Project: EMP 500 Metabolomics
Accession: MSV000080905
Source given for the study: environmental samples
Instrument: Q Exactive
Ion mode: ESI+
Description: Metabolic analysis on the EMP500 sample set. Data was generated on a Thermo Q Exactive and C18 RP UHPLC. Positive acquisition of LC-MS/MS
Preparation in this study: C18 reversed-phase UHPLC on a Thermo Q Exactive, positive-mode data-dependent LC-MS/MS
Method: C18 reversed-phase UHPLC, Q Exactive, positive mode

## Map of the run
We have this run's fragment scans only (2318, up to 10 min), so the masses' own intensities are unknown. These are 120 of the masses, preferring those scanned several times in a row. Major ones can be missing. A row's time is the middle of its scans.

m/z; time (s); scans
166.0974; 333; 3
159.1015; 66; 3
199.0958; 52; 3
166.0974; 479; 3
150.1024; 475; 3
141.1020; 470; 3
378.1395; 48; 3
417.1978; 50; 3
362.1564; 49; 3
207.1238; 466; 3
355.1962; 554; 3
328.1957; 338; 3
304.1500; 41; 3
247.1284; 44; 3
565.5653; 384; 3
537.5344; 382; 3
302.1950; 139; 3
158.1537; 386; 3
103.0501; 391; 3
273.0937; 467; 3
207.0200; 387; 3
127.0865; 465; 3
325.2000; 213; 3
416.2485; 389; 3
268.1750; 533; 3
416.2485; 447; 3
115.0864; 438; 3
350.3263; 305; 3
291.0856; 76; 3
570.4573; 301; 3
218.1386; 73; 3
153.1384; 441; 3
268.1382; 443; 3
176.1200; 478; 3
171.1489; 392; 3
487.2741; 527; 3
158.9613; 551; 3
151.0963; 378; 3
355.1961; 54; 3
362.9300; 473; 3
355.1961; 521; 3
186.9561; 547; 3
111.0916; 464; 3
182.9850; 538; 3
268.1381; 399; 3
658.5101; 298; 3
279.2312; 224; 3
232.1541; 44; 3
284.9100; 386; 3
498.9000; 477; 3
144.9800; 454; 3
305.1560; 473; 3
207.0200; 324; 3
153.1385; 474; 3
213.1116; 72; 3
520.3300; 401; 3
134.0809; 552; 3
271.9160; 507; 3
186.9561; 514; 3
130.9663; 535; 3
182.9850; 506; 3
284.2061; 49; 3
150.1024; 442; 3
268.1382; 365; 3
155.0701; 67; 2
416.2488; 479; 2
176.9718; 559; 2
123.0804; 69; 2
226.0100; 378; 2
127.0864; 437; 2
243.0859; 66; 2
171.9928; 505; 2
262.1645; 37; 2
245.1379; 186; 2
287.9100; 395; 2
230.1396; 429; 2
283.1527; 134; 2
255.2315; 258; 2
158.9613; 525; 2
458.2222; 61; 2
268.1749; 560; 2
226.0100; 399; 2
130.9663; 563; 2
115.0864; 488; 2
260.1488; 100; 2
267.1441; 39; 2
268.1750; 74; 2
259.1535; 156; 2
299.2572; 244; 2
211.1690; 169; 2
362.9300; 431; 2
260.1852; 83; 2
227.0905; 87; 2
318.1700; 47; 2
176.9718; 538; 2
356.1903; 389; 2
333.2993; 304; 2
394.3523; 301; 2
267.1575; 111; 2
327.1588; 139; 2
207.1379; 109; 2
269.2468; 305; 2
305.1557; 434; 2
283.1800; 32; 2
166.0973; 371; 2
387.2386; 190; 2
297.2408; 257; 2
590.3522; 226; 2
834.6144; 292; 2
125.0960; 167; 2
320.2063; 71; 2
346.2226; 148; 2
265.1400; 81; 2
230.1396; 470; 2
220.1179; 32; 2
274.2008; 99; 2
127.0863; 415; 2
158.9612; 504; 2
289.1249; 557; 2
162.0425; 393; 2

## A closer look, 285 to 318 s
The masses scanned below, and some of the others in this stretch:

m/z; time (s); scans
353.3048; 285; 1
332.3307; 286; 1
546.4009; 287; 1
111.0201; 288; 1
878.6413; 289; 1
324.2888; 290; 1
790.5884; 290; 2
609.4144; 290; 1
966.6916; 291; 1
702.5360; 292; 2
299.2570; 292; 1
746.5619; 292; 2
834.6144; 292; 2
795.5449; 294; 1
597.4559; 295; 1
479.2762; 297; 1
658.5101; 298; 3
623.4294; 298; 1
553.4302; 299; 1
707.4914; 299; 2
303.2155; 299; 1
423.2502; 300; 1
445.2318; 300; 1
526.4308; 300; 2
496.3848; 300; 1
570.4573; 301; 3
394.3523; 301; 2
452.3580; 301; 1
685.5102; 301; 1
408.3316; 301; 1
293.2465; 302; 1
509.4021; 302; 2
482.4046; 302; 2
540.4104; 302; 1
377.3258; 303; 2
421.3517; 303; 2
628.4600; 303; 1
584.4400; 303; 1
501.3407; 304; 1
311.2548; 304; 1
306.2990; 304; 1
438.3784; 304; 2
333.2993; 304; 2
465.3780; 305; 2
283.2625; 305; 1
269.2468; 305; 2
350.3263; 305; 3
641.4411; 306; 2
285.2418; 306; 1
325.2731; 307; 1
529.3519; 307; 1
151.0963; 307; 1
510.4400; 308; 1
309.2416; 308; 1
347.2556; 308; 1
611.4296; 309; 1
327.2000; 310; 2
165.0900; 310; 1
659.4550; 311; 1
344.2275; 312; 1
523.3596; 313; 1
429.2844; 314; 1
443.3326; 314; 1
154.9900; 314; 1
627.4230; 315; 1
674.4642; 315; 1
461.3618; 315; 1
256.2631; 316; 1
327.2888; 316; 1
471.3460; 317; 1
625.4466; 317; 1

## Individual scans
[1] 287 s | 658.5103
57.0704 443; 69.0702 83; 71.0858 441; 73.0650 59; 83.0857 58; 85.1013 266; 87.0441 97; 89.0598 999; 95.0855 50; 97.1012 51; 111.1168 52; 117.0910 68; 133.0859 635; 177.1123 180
Tentatively C13-Alcohol-10-ethoxylate, CCCCCCCCCCCCCOCCOCCOCCOCCOCCOCCOCCOCCOCCOCCO or a related isomer (C33H68O11, [M+NH4]+). Confidence 0.52. Likely class: Organooxygen compounds.
Candidates for C33H68O11 [M+NH4]+, with the chance of each: C13-Alcohol-10-ethoxylate, CCCCCCCCCCCCCOCCOCCOCCOCCOCCOCCOCCOCCOCCOCCO, p=0.38 | CC(C)CCCCCCCCCCOCCOCCOCCOCCOCCOCCOCCOCCOCCOCCO, p=0.04 | something else, p=0.58

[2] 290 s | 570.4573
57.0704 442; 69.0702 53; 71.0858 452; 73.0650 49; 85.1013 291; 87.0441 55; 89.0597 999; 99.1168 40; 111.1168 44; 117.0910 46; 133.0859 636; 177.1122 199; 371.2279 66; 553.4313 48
Tentatively CCCCCCCCCCCCCOCCOCCOCCOCCOCCOCCOCCOCCO or a related isomer (C29H60O9, [M+NH4]+). Confidence 0.52.
Candidates for C29H60O9 [M+NH4]+, with the chance of each: CCCCCCCCCCCCCOCCOCCOCCOCCOCCOCCOCCOCCO, p=0.41 | CC(C)CCCCCCCCCCOCCOCCOCCOCCOCCOCCOCCOCCO, p=0.10 | something else, p=0.49

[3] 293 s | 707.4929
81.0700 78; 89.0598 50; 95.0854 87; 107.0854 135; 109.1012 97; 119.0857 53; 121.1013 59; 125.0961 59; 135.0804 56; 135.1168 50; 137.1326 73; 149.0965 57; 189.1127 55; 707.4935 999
Candidate ion formulas, none certain: C37H71O12+, score 0.68. Top candidate: [M+H]+ of C37H70O12. Small ions: 137.1326 C10H17+, 109.1012 C8H13+, 107.0854 C8H11+, 95.0854 C7H11+, 81.0700 C6H9+.

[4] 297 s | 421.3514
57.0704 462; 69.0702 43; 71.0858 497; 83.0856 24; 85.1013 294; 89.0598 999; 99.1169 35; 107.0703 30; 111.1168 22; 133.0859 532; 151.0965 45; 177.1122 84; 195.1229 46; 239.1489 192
Ion C23H49O6+, likely [M+H]+ of C23H48O6; structure open. Confidence 0.99.
Candidates for C23H48O6 [M+H]+, with the chance of each: 2-[2-[2-[2-(2-tridecoxyethoxy)ethoxy]ethoxy]ethoxy]ethanol, CCCCCCCCCCCCCOCCOCCOCCOCCOCCO, p=0.48 | something else, p=0.52

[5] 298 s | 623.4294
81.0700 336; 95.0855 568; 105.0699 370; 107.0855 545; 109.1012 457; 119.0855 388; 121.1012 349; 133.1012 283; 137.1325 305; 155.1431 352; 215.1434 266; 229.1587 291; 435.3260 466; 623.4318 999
The ion is C39H59O6+. Confidence 0.97.

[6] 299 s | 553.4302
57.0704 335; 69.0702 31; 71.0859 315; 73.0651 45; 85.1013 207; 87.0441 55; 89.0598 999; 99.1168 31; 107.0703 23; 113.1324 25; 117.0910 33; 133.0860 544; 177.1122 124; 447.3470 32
Comes out with scan 2, and together they fit one molecule, C29H60O9, as [M+NH4]+ there and [M+H]+ here. That would make the ion C29H61O9+.
Candidates for C29H60O9 [M+H]+, with the chance of each: CCCCCCCCCCCCCOCCOCCOCCOCCOCCOCCOCCOCCO, p=0.27 | CCCCCCC(C)CCCCCOCCOCCOCCOCCOCCOCCOCCOCCO (in silico), p=0.03 | something else, p=0.70

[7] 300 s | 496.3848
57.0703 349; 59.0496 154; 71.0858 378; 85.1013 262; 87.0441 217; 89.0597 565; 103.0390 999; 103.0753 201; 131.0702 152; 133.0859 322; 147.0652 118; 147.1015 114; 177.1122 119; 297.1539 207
Tentatively CCCCCCCCCCCCCOCCOCCOCCOCCOCCOCC(=O)O or a related isomer (C25H50O8, [M+NH4]+). Confidence 0.60. Likely class: Carboxylic acids and derivatives.

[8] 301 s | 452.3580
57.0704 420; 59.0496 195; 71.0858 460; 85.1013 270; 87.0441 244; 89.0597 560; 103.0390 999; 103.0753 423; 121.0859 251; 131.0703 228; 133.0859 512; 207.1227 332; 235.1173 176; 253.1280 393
Ion C23H50NO7+, likely [M+NH4]+ of C23H46O7; structure open. Confidence 0.97.

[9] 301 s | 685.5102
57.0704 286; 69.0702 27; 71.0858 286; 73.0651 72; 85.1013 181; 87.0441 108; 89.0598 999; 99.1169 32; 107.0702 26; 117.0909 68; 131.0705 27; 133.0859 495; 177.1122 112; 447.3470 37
Ion C35H73O12+, likely [M+H]+ of C35H72O12; structure open. Confidence 0.99. Likely class: Organooxygen compounds.

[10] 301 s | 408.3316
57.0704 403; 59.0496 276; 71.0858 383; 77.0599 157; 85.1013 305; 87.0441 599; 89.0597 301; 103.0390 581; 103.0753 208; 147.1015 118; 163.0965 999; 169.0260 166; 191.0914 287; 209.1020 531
Ion C21H46NO6+, likely [M+NH4]+ of C21H42O6; structure open. Confidence 0.98. Likely class: Carboxylic acids and derivatives.

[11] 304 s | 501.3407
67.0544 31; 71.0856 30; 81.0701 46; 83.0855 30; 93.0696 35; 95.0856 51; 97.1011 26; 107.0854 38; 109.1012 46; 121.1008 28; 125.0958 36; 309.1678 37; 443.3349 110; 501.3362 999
Appears at about the same time as scan 7, and the two masses fit one molecule, C25H50O8, as [M+NH4]+ there and [M+Na]+ here. From this scan alone: Candidate ion formulas, none certain: C27H49O8+, score 0.45. Small ions: 125.0958 C8H13O+, 109.1012 C8H13+, 107.0854 C8H11+, 95.0856 C7H11+, 81.0701 C6H9+.

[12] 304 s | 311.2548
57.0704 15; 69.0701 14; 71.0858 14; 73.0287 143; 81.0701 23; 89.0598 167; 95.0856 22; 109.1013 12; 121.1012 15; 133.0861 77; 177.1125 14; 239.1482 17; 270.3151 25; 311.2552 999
Ion C17H36NaO3+, likely [M+Na]+ of C17H36O3; structure open. This ion alone may not settle the call. Confidence 0.91.

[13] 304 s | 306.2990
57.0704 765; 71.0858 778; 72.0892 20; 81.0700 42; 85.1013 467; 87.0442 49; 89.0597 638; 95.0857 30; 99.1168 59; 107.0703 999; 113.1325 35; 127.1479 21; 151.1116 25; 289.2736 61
Appears at about the same time as scan 12, and the two masses fit one molecule, C17H36O3, as [M+Na]+ there and [M+NH4]+ here. The ion is then C17H40NO3+.
Candidates for C17H36O3 [M+NH4]+, with the chance of each: 2-(2-tridecoxyethoxy)ethanol, CCCCCCCCCCCCCOCCOCCO, p=0.17 | something else, p=0.83

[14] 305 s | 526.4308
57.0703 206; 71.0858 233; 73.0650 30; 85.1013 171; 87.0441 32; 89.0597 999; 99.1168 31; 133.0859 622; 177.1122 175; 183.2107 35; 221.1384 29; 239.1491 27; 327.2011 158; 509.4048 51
Tentatively CCCCCCCCCCCCCOCCOCCOCCOCCOCCOCCOCCO or a related isomer (C27H56O8, [M+NH4]+). Confidence 0.69. Likely class: Organooxygen compounds.

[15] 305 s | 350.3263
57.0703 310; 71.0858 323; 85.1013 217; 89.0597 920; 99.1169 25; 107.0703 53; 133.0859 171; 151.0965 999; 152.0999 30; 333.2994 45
Tentatively 2-[2-(2-tridecoxyethoxy)ethoxy]ethanol, CCCCCCCCCCCCCOCCOCCOCCO or a related isomer (C19H40O4, [M+NH4]+). Confidence 0.59. Likely class: Organooxygen compounds.

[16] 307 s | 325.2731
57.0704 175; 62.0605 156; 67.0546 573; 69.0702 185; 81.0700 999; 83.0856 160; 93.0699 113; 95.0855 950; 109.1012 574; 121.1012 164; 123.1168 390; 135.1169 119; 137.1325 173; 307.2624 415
The ion is C20H37O3+. Confidence 1.00.

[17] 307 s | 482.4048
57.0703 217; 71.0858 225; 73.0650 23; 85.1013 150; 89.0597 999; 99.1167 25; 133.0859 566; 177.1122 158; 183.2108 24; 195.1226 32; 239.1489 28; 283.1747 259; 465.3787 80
Ion C25H56NO7+, likely [M+NH4]+ of C25H52O7; structure open. Confidence 0.89.
Candidates for C25H52O7 [M+NH4]+, with the chance of each: CCCCCCCCCCCCCOCCOCCOCCOCCOCCOCCO, p=0.28 | CCCCCCCCCCCC(C)OCCOCCOCCOCCOCCOCCO (in silico), p=0.06 | something else, p=0.66

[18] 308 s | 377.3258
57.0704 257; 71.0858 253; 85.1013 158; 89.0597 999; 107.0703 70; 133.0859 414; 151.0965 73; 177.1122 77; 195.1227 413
Tentatively 2-[2-[2-(2-tridecoxyethoxy)ethoxy]ethoxy]ethanol, CCCCCCCCCCCCCOCCOCCOCCOCCO or a related isomer (C21H44O5, [M+H]+). Confidence 0.58. Likely class: Organooxygen compounds.

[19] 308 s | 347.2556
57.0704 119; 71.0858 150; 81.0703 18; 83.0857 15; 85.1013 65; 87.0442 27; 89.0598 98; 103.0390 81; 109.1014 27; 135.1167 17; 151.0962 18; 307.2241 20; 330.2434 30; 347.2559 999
The ion is C20H36NaO3+. This ion alone may not settle the call. Confidence 0.96.

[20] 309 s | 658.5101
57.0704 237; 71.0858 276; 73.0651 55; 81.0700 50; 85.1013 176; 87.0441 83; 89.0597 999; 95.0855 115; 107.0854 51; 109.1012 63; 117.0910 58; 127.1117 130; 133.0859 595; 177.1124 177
Tentatively C13-Alcohol-10-ethoxylate, CCCCCCCCCCCCCOCCOCCOCCOCCOCCOCCOCCOCCOCCOCCO or a related isomer (C33H68O11, [M+NH4]+). Confidence 0.52.
Candidates for C33H68O11 [M+NH4]+, with the chance of each: C13-Alcohol-10-ethoxylate, CCCCCCCCCCCCCOCCOCCOCCOCCOCCOCCOCCOCCOCCOCCO, p=0.38 | CC(C)CCCCCCCCCCOCCOCCOCCOCCOCCOCCOCCOCCOCCOCCO, p=0.04 | something else, p=0.58

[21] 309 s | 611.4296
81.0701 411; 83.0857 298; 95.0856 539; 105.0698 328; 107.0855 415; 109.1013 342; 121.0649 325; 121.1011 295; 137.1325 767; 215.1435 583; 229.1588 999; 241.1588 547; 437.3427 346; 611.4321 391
The ion is C38H59O6+. Confidence 0.93.

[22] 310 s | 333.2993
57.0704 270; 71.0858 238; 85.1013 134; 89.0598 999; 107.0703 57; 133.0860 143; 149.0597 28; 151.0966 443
Elutes with scan 15, and the two masses fit one molecule, C19H40O4, as [M+NH4]+ there and [M+H]+ here. Tentatively 2-[2-(2-tridecoxyethoxy)ethoxy]ethanol, CCCCCCCCCCCCCOCCOCCOCCO or a related isomer (C19H40O4, [M+H]+). Confidence 0.65.

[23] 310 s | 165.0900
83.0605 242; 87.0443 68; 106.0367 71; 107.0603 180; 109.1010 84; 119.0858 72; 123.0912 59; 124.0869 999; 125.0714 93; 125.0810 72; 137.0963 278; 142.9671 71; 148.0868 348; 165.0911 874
The ion is C10H13O2+.

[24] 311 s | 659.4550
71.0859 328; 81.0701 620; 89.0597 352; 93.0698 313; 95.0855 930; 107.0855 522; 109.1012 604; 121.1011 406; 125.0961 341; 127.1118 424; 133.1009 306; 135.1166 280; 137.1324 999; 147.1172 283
Small ions: 137.1324 C10H17+, 109.1012 C8H13+, 107.0855 C8H11+, 95.0855 C7H11+, 81.0701 C6H9+.

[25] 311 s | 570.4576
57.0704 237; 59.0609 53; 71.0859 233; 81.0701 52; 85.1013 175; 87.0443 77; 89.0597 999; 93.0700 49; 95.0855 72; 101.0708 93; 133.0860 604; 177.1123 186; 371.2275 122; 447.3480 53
Tentatively CCCCCCCCCCCCCOCCOCCOCCOCCOCCOCCOCCOCCO or a related isomer (C29H60O9, [M+NH4]+). Confidence 0.52. Likely class: Organooxygen compounds.
Candidates for C29H60O9 [M+NH4]+, with the chance of each: CCCCCCCCCCCCCOCCOCCOCCOCCOCCOCCOCCOCCO, p=0.41 | CC(C)CCCCCCCCCCOCCOCCOCCOCCOCCOCCOCCOCCO, p=0.10 | something else, p=0.49

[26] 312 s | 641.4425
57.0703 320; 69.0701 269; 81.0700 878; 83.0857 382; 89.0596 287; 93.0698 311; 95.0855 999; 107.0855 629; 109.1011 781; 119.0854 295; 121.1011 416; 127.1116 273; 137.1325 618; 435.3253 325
Ion formula probably C39H61O7+. This scan alone may not settle the call. Confidence 0.88.

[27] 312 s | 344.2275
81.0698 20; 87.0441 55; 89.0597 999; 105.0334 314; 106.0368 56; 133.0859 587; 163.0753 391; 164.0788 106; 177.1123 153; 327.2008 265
Tentatively heptaethylene glycol, OCCOCCOCCOCCOCCOCCOCCO (C14H30O8, [M+NH4]+). Confidence 0.61. Likely class: Organooxygen compounds.
Candidates for C14H30O8 [M+NH4]+, with the chance of each: heptaethylene glycol, OCCOCCOCCOCCOCCOCCOCCO, p=0.61 | something else, p=0.39

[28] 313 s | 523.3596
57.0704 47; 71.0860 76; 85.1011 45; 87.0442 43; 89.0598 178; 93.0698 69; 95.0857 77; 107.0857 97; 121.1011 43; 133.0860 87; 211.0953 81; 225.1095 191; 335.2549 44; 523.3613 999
Ion formula probably C28H52NaO7+. This scan alone may not settle the call. Confidence 0.75.

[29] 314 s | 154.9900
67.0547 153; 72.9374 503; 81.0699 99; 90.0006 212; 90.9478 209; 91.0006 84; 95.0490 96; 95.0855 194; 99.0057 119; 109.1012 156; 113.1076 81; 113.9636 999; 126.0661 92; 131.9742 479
Likely iron adduct ion: FeC4H7N2O+. Confidence 0.93.

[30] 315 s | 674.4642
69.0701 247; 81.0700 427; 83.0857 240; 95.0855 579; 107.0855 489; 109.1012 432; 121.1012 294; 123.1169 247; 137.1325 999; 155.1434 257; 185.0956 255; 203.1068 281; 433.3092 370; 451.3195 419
Ion formula probably C39H64NO8+. This spectrum alone may not be enough to confirm it. Confidence 0.58.
Candidates for C39H60O8 [M+NH4]+, with the chance of each: CC(C)(C)c1cc(CCC(=O)OCC(CO)(CO)COC(=O)CCc2cc(C(C)(C)C)c(O)c(C(C)(C)C)c2)cc(C(C)(C)C)c1O, p=0.36 | something else, p=0.64

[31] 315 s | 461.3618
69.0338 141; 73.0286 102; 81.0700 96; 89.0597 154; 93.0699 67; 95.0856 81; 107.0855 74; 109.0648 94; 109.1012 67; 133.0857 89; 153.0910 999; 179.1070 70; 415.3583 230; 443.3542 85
The ion is C29H49O4+. Confidence 0.99.

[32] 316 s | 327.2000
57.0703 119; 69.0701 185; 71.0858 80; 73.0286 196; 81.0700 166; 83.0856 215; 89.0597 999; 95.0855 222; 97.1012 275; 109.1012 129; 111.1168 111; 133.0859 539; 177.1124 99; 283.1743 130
Likely heptaethylene glycol, OCCOCCOCCOCCOCCOCCOCCO (C14H30O8, [M+H]+). Confidence 0.81.
Candidates for C14H30O8 [M+H]+, with the chance of each: heptaethylene glycol, OCCOCCOCCOCCOCCOCCOCCO, p=0.81 | something else, p=0.19

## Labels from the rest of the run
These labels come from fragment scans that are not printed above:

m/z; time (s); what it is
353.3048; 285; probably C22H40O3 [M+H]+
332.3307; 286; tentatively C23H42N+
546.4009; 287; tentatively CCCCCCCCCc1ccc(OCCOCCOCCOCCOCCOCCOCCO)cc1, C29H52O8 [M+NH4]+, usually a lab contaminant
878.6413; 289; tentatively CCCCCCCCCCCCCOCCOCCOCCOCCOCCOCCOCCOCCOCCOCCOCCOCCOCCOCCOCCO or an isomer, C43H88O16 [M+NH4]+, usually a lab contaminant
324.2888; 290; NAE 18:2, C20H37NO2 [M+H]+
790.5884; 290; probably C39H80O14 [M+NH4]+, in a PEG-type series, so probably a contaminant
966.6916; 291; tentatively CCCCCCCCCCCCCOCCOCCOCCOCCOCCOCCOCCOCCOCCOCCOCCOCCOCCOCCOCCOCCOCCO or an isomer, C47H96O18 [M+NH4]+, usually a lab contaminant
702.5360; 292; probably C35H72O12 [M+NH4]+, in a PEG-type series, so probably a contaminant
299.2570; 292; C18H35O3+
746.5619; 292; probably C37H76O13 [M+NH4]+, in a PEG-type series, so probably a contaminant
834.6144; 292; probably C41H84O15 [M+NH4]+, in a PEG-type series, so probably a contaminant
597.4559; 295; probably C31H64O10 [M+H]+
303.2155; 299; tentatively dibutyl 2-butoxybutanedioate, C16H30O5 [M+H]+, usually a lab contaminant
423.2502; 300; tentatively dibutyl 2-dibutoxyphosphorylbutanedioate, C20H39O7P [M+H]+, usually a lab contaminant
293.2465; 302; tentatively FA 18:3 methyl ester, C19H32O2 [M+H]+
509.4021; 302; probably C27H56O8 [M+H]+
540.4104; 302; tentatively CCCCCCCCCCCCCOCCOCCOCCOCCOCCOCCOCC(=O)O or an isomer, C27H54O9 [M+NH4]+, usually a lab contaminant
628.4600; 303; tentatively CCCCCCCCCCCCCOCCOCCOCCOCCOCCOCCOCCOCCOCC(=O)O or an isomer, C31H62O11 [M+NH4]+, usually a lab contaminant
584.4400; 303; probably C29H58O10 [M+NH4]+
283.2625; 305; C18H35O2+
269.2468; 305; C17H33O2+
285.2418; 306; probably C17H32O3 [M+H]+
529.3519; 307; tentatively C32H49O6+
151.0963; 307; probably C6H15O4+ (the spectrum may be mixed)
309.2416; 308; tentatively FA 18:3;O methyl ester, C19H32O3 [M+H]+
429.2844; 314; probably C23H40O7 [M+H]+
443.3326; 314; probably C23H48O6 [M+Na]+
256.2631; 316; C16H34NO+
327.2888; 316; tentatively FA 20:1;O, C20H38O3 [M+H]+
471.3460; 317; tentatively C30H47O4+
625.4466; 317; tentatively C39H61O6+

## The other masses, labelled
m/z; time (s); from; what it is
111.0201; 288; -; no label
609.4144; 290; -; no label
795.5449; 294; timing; probably [M+Na]+ of the molecule that gives 790.5884 (C39H80O14), in a PEG-type series, so probably a contaminant
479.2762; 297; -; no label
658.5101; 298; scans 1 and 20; tentatively C13-Alcohol-10-ethoxylate or an isomer, C33H68O11 [M+NH4]+, usually a lab contaminant
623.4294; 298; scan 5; C39H59O6+
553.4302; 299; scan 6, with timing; probably [M+H]+ of the molecule that gives 570.4573 (tentatively CCCCCCCCCCCCCOCCOCCOCCOCCOCCOCCOCCOCCO or an isomer), usually a lab contaminant
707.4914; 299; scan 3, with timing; probably [M+Na]+ of the molecule that gives 685.5102 (C35H72O12)
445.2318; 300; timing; probably [M+Na]+ of the molecule that gives 423.2502 (tentatively dibutyl 2-dibutoxyphosphorylbutanedioate), usually a lab contaminant
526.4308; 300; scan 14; tentatively CCCCCCCCCCCCCOCCOCCOCCOCCOCCOCCOCCO or an isomer, C27H56O8 [M+NH4]+, usually a lab contaminant
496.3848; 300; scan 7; tentatively CCCCCCCCCCCCCOCCOCCOCCOCCOCCOCC(=O)O or an isomer, C25H50O8 [M+NH4]+, usually a lab contaminant
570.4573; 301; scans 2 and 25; tentatively CCCCCCCCCCCCCOCCOCCOCCOCCOCCOCCOCCOCCO or an isomer, C29H60O9 [M+NH4]+, usually a lab contaminant
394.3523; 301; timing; probably [M+NH4]+ of the molecule that gives 377.3258 (C21H44O5), usually a lab contaminant
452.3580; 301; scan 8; probably C23H46O7 [M+NH4]+
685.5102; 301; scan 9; probably C35H72O12 [M+H]+
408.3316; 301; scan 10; probably C21H42O6 [M+NH4]+
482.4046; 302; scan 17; probably C25H52O7 [M+NH4]+, in a PEG-type series, so probably a contaminant
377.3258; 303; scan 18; tentatively 2-[2-[2-(2-tridecoxyethoxy)ethoxy]ethoxy]ethanol or an isomer, C21H44O5 [M+H]+, usually a lab contaminant
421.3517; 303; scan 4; probably C23H48O6 [M+H]+, in a PEG-type series, so probably a contaminant
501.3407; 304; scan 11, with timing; probably [M+Na]+ of the molecule that gives 496.3848 (tentatively CCCCCCCCCCCCCOCCOCCOCCOCCOCCOCC(=O)O or an isomer), usually a lab contaminant
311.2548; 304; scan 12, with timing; probably [M+Na]+ of the molecule that gives 306.2990 (C17H36O3), in a PEG-type series, so probably a contaminant
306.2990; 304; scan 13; probably C17H36O3 [M+NH4]+, in a PEG-type series, so probably a contaminant
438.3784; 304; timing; probably [M+NH4]+ of the molecule that gives 421.3517 (C23H48O6), in a PEG-type series, so probably a contaminant
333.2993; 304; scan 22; tentatively 2-[2-(2-tridecoxyethoxy)ethoxy]ethanol or an isomer, C19H40O4 [M+H]+, usually a lab contaminant
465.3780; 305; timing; probably [M+H]+ of the molecule that gives 482.4046 (C25H52O7), in a PEG-type series, so probably a contaminant
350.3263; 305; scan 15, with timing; probably [M+NH4]+ of the molecule that gives 333.2993 (tentatively 2-[2-(2-tridecoxyethoxy)ethoxy]ethanol or an isomer), usually a lab contaminant
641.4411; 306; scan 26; tentatively C39H61O7+
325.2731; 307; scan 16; C20H37O3+
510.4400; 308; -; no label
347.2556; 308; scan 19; probably C20H36NaO3+
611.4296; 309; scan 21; C38H59O6+
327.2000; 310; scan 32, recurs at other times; likely heptaethylene glycol, C14H30O8 [M+H]+, usually a lab contaminant (perhaps background, or a peak's tail)
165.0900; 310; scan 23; probably C10H13O2+
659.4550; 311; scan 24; no label
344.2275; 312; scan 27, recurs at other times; tentatively heptaethylene glycol, C14H30O8 [M+NH4]+, usually a lab contaminant (perhaps background, or a peak's tail)
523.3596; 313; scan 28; tentatively C28H52NaO7+
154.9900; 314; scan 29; probably an iron adduct ion
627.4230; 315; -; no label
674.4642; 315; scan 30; tentatively C39H64NO8+
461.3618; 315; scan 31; C29H49O4+

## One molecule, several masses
- At 290 s, 2 masses probably come from one molecule, C39H80O14, in a PEG-type series, so probably a contaminant: 790.5884 [M+NH4]+ and 795.5449 [M+Na]+.
- At 300 s, 2 masses probably come from one molecule, tentatively dibutyl 2-dibutoxyphosphorylbutanedioate (C20H39O7P), usually a lab contaminant: 423.2502 [M+H]+ and 445.2318 [M+Na]+.
- At 300 s, 2 masses probably come from one molecule, tentatively CCCCCCCCCCCCCOCCOCCOCCOCCOCCOCC(=O)O or an isomer (C25H50O8), usually a lab contaminant: 496.3848 [M+NH4]+ and 501.3407 [M+Na]+.
- At 301 s, 2 masses probably come from one molecule, tentatively CCCCCCCCCCCCCOCCOCCOCCOCCOCCOCCOCCOCCO or an isomer (C29H60O9), usually a lab contaminant: 570.4573 [M+NH4]+ and 553.4302 [M+H]+.
- At 301 s, 2 masses probably come from one molecule, C35H72O12: 685.5102 [M+H]+ and 707.4914 [M+Na]+.
- At 302 s, 2 masses probably come from one molecule, C25H52O7, in a PEG-type series, so probably a contaminant: 482.4046 [M+NH4]+ and 465.3780 [M+H]+.
- At 303 s, 2 masses probably come from one molecule, tentatively 2-[2-[2-(2-tridecoxyethoxy)ethoxy]ethoxy]ethanol or an isomer (C21H44O5), usually a lab contaminant: 377.3258 [M+H]+ and 394.3523 [M+NH4]+.
- At 303 s, 2 masses probably come from one molecule, C23H48O6, in a PEG-type series, so probably a contaminant: 421.3517 [M+H]+ and 438.3784 [M+NH4]+.
- At 304 s, 2 masses probably come from one molecule, C17H36O3, in a PEG-type series, so probably a contaminant: 306.2990 [M+NH4]+ and 311.2548 [M+Na]+.
- At 304 s, 2 masses probably come from one molecule, tentatively 2-[2-(2-tridecoxyethoxy)ethoxy]ethanol or an isomer (C19H40O4), usually a lab contaminant: 333.2993 [M+H]+ and 350.3263 [M+NH4]+.